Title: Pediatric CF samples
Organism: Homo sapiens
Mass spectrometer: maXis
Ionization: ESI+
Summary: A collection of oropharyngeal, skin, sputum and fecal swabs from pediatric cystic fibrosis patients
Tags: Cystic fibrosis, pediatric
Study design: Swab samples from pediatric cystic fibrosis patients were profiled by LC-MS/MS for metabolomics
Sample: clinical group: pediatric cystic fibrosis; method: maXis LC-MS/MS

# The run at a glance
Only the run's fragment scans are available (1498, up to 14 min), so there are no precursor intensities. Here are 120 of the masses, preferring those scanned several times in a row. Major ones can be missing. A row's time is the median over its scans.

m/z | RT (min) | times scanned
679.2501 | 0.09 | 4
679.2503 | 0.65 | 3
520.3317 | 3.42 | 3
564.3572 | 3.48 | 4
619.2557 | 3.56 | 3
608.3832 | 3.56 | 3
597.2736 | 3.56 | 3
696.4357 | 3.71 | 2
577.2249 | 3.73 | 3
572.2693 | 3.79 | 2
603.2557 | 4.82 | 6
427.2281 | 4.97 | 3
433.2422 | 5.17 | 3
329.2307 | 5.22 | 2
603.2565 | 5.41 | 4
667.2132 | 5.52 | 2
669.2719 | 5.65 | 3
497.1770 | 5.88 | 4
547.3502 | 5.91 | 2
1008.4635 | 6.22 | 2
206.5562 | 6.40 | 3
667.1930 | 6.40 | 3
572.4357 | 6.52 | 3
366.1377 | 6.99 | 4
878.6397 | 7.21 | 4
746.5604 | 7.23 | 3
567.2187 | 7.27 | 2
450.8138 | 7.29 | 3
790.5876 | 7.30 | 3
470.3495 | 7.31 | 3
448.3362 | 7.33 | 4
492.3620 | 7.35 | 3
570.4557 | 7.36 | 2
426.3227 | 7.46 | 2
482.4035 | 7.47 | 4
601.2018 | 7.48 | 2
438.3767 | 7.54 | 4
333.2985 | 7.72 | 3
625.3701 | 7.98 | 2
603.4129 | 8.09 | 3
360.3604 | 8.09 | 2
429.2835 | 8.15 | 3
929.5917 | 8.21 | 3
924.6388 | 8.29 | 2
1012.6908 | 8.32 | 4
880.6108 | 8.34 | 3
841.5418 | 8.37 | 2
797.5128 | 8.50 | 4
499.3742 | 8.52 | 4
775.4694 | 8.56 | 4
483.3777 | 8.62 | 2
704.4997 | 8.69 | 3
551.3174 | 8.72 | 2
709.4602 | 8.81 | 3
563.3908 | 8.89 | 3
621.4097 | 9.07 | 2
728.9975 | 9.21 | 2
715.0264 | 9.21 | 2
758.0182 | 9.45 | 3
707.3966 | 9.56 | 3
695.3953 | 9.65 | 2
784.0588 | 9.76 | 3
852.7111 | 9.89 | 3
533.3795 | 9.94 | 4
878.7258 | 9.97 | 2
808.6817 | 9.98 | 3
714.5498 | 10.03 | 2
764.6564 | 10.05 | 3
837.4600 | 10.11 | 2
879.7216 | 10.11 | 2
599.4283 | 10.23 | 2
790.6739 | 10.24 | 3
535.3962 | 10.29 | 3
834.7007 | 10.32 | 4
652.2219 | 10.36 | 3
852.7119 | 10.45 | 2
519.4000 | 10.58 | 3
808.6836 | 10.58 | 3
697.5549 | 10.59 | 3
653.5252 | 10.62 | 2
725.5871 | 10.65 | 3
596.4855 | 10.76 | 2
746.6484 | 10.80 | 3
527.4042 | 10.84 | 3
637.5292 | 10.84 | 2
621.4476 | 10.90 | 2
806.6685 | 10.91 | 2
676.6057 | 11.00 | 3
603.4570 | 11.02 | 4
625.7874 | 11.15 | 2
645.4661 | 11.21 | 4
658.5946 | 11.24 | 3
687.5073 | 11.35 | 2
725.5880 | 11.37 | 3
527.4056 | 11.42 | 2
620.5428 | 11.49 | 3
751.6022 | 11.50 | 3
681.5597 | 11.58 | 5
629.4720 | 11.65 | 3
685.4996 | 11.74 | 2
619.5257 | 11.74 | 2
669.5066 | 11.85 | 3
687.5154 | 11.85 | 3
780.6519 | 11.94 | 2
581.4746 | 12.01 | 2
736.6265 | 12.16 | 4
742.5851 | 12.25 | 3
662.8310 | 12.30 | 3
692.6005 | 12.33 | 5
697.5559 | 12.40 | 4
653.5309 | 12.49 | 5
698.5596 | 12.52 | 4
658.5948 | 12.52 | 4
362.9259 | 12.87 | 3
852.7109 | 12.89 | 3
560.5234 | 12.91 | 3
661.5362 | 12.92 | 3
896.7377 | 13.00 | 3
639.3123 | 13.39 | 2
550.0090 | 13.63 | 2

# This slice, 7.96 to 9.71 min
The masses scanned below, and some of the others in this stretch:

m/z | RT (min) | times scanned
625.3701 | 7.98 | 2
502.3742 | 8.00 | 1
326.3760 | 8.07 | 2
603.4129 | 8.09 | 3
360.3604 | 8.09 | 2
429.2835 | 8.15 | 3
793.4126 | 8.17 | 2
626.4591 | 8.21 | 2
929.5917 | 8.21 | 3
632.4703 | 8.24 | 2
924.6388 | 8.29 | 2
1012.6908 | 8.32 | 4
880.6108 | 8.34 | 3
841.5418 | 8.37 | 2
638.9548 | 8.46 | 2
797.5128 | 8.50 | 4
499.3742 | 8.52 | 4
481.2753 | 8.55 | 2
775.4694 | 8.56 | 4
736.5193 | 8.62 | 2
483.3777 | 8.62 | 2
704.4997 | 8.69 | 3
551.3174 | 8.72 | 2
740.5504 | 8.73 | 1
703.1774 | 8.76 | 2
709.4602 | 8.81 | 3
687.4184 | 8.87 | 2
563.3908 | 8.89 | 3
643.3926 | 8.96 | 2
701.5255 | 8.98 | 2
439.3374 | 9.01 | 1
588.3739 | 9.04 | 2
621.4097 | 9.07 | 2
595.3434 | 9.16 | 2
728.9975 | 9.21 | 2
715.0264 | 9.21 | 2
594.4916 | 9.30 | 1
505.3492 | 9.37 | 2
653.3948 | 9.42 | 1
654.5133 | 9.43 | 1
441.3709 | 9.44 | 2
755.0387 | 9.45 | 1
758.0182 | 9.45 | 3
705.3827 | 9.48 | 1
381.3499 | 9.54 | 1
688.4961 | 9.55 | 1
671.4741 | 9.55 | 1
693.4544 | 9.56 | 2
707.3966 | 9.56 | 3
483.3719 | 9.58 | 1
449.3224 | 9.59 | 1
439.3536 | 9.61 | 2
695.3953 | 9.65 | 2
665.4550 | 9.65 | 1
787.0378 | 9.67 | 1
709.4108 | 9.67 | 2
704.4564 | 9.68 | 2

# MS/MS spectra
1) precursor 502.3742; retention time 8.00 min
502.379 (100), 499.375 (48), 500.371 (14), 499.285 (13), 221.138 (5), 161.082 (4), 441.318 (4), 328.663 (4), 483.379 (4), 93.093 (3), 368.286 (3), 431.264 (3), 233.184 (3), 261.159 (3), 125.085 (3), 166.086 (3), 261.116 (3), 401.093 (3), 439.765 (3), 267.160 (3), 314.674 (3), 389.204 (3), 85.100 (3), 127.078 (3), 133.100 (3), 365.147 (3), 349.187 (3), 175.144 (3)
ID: Small ions: 133.100 C10H13+, 85.100 C6H13+.

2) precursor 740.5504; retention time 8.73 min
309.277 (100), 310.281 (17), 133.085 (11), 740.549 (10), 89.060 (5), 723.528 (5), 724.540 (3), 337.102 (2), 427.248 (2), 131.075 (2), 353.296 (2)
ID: C38H78NO12+; most likely C38H74O12 as [M+NH4]+. No structure assigned. Confidence 0.94.
Fragment ions: 89.060: C4H9O2+; 133.085: C6H13O3+; 309.277: C20H37O2+; 740.549: C38H78NO12+ precursor
Chance of each structure for C38H74O12 [M+NH4]+: 0.22 CCCCCCCCC=CCCCCCCCC(=O)OCCOCCOCCOCCOCCOCCOCCOCCOCCOCCO (in silico); 0.78 not listed

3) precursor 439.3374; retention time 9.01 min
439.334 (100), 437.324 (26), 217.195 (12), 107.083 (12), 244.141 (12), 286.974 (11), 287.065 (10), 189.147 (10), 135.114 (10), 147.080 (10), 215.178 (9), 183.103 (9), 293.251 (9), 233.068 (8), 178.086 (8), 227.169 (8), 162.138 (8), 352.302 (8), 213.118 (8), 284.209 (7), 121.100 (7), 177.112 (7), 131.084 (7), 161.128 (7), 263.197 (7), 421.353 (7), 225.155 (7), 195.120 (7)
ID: Small ions: 121.100 C9H13+.

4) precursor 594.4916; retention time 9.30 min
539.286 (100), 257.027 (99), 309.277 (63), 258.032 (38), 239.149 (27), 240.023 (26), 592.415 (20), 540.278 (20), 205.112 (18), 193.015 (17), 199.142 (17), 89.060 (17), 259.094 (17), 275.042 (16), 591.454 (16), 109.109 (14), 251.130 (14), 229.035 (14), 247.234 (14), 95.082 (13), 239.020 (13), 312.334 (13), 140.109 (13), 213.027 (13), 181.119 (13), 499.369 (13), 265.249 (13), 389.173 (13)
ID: Small ions: 89.060 C4H9O2+. Commonly read as 89.060 (polyethylene glycol unit), though other structures fit.

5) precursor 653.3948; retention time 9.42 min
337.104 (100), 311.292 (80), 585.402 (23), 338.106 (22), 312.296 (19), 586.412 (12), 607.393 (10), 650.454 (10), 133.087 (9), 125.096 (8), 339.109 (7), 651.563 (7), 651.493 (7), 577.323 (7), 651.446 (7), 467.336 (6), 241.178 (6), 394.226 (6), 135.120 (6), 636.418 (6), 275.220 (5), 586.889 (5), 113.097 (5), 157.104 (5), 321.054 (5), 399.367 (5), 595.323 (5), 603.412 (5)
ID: Small ions: 125.096 C8H13O+, 113.097 C7H13O+.

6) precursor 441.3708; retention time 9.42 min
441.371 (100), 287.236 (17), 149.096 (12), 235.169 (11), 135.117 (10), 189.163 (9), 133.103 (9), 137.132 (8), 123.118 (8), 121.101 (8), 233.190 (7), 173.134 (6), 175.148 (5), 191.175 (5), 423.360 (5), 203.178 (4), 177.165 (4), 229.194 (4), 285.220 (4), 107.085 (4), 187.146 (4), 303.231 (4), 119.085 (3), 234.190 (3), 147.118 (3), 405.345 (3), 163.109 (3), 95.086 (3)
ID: Tentatively 11-oxo-alpha-amyrin, CC1CCC2(C)CCC3(C)C(=CC(=O)C4C5(C)CCC(O)C(C)(C)C5CCC43C)C2C1C (C30H48O2, [M+H]+). Confidence 0.70.
Fragment ions: 95.086: C7H11+; 107.085: C8H11+; 119.085: C9H11+; 121.101: C9H13+; 135.117: C10H15+; 137.132: C10H17+; 149.096: C10H13O+; 175.148: C13H19+; 189.163: C14H21+; 203.178: C15H23+; 229.194: C17H25+; 233.190: C16H25O+; 235.169: C15H23O2+; 285.220: C20H29O+; 287.236: C20H31O+; 303.231: C20H31O2+; 423.360: C30H47O+ (H2O lost); 441.371: C30H49O2+ precursor
Chance of each structure for C30H48O2 [M+H]+: 0.70 11-oxo-alpha-amyrin, CC1CCC2(C)CCC3(C)C(=CC(=O)C4C5(C)CCC(O)C(C)(C)C5CCC43C)C2C1C; 0.16 11-oxo-beta-amyrin, CC1(C)CCC2(C)CCC3(C)C(=CC(=O)C4C5(C)CCC(O)C(C)(C)C5CCC43C)C2C1; 0.14 not listed

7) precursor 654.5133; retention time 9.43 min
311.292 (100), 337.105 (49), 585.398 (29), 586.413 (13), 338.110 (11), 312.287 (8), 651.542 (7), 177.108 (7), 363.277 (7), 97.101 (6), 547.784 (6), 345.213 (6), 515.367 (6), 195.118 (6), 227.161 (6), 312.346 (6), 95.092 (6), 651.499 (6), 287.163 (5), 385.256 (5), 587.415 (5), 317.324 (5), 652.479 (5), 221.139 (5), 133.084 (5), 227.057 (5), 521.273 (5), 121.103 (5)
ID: C34H72NO10+; most likely C34H68O10 as [M+NH4]+. No structure assigned.

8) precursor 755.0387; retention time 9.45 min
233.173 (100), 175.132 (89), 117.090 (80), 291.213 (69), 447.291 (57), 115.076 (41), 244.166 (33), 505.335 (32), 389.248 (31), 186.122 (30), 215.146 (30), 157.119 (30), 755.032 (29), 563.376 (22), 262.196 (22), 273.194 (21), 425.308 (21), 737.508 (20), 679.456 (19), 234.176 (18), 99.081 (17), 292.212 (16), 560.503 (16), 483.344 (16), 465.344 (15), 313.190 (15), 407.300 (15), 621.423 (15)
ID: Small ions: 115.076 C6H11O2+, 99.081 C6H11O+.

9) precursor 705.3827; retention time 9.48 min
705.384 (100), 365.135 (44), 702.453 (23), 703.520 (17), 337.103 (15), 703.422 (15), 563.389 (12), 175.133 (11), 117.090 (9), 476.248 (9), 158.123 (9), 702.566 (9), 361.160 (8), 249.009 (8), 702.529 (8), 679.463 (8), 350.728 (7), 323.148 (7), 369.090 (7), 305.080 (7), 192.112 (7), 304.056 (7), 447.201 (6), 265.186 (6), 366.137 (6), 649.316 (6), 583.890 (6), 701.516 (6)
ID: Best ion formula, uncertain: C36H58NaO12+. This scan alone may not settle the call.

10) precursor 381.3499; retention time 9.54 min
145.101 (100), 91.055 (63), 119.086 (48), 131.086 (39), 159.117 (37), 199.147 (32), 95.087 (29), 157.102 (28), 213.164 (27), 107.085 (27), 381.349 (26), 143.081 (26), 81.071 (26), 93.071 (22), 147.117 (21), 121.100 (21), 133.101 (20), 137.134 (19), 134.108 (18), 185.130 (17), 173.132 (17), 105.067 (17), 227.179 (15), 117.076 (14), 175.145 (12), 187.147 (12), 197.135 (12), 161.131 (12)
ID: Composition C28H45+; not identified further. Confidence 0.91.
Fragment ions: 91.055: C7H7+; 93.071: C7H9+; 107.085: C8H11+; 121.100: C9H13+; 131.086: C10H11+; 133.101: C10H13+; 134.108: C10H14+•; 145.101: C11H13+; 159.117: C12H15+; 173.132: C13H17+; 199.147: C15H19+; 213.164: C16H21+; 227.179: C17H23+; 381.349: C28H45+ precursor

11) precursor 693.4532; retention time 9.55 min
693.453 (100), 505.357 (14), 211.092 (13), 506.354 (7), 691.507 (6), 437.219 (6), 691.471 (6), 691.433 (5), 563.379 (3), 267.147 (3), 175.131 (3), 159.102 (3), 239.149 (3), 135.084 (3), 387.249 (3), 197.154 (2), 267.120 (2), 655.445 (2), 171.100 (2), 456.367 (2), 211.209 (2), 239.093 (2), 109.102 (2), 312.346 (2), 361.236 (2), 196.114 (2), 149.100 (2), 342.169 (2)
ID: Composition C37H66NaO10+; not identified further. This scan alone may not settle the call.

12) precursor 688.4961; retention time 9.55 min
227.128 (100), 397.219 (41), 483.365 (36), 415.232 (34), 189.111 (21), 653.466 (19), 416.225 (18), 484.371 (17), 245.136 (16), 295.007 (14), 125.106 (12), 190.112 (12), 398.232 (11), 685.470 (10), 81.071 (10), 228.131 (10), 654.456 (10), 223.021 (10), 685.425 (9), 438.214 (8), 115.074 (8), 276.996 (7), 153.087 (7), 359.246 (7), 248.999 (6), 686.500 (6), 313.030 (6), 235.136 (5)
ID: Best ion formula, uncertain: C37H70NO10+.
Fragment ions: 115.074: C6H11O2+; 189.111: C9H17O4+; 227.128: C12H19O4+; 415.232: C21H35O8+; 416.225: C20H34NO8+; 483.365: C28H51O6+; 654.456: C36H64NO9+

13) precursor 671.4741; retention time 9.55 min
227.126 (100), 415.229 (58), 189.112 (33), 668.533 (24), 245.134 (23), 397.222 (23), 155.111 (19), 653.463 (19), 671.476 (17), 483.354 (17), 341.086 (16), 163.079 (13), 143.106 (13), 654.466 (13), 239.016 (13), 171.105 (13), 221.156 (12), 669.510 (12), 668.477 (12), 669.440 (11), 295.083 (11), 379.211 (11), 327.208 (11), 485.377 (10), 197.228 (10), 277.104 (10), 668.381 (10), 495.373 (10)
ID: Best ion formula, uncertain: C37H67O10+. This scan alone may not settle the call.

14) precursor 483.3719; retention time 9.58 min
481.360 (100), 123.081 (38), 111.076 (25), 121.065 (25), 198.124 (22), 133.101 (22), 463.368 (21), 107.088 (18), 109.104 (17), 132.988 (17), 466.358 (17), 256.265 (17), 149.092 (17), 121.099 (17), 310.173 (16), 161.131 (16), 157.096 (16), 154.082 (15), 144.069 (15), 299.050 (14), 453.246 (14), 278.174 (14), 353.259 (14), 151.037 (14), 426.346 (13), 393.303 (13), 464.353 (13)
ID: Small ions: 149.092 C5H13N2O3+, 133.101 C10H13+, 123.081 C8H11O+, 121.065 C8H9O+.

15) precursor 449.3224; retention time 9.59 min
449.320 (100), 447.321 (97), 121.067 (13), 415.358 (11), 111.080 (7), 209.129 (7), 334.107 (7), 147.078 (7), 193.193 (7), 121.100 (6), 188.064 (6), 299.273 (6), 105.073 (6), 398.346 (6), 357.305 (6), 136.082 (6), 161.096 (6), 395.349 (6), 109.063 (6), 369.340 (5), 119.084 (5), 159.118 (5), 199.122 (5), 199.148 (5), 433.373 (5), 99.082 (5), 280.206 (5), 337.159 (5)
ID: Best ion formula, uncertain: C25H46NaO5+. This ion alone may not settle the call.

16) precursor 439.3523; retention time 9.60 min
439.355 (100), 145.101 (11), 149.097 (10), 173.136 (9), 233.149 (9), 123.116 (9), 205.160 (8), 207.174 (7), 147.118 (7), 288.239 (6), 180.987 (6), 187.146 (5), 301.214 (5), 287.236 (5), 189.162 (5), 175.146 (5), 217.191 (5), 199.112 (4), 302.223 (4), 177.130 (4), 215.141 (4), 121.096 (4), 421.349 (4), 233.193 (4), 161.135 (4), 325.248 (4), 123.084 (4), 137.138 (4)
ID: Small ions: 145.101 C11H13+, 123.116 C9H15+, 121.096 C4H13N2O2+.

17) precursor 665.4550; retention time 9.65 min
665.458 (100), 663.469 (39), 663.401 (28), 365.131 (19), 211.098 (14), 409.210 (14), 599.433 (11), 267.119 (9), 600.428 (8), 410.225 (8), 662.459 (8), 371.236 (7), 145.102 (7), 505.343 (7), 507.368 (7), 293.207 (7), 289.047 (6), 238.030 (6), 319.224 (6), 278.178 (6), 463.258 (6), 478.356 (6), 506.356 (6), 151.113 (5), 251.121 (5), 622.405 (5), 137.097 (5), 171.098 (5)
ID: No confident match or formula.

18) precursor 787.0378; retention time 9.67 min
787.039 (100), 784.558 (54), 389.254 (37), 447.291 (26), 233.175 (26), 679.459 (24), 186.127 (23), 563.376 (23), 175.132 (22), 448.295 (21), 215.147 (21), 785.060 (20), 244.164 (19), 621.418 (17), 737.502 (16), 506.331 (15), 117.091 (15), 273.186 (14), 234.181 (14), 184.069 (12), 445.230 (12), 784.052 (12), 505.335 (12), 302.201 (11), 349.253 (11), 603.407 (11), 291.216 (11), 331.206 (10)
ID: Small ions: 117.091 C6H13O2+.

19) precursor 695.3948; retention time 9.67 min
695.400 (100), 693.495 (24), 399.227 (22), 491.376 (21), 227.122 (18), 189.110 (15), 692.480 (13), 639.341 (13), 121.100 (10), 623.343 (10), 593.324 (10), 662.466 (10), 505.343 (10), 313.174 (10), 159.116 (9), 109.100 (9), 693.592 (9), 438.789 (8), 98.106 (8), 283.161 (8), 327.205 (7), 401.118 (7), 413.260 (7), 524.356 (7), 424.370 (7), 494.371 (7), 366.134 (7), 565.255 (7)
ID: Small ions: 159.116 C12H15+, 121.100 C9H13+, 109.100 C8H13+.

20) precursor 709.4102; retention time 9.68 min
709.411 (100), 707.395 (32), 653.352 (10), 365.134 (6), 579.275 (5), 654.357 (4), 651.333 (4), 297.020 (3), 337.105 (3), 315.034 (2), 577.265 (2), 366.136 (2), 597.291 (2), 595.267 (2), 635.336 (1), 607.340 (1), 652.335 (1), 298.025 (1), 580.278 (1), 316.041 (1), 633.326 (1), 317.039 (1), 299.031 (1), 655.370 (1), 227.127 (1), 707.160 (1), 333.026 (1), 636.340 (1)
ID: Candidate ion formulas, none certain: C36H62NaO12+, score 0.11.

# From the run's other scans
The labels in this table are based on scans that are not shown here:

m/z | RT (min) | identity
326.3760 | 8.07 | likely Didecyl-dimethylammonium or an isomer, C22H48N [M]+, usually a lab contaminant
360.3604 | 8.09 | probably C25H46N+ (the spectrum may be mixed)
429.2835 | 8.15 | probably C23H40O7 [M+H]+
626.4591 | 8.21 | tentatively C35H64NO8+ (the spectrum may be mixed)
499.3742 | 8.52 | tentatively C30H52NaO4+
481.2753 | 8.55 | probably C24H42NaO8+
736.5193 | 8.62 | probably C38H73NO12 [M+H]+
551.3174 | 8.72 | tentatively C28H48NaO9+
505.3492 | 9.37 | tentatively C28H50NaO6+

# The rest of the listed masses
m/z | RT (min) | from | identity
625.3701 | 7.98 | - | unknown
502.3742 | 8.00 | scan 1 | unknown
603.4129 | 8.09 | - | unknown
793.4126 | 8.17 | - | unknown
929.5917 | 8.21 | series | probably a PEG-type polymer or detergent, one of a series with steps of C2H4O
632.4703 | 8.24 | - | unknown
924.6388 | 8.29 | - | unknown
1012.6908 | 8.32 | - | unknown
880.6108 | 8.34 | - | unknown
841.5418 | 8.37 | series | probably a PEG-type polymer or detergent, one of a series with steps of C2H4O
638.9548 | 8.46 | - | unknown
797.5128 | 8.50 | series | probably a PEG-type polymer or detergent, one of a series with steps of C2H4O
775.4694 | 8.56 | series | probably a PEG-type polymer or detergent, one of a series with steps of C2H4O
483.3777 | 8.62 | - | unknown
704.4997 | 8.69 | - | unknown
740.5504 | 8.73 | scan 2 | probably C38H74O12 [M+NH4]+
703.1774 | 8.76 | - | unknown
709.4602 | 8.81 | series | probably a PEG-type polymer or detergent, one of a series with steps of C2H4O
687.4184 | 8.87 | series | probably a PEG-type polymer or detergent, one of a series with steps of C2H4O
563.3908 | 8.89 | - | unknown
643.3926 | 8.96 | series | probably a PEG-type polymer or detergent, one of a series with steps of C2H4O
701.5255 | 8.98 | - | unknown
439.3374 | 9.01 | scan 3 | unknown
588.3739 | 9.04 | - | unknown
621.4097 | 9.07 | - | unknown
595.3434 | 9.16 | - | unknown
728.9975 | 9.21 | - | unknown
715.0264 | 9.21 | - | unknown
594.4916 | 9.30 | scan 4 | unknown
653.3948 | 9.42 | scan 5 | unknown
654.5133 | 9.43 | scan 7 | probably C34H68O10 [M+NH4]+
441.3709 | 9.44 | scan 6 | tentatively 11-oxo-alpha-amyrin, C30H48O2 [M+H]+
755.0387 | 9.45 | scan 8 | unknown
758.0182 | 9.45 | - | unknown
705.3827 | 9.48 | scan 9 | tentatively C36H58NaO12+
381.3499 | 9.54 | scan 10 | C28H45+
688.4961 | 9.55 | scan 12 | tentatively C37H70NO10+
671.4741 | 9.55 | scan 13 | tentatively C37H67O10+
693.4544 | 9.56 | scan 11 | probably C37H66NaO10+
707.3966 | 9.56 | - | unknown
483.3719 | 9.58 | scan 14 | unknown
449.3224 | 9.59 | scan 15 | tentatively C25H46NaO5+
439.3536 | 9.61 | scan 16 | unknown
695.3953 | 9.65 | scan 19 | unknown
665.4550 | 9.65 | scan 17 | unknown
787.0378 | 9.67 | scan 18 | unknown
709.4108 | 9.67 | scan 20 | unknown
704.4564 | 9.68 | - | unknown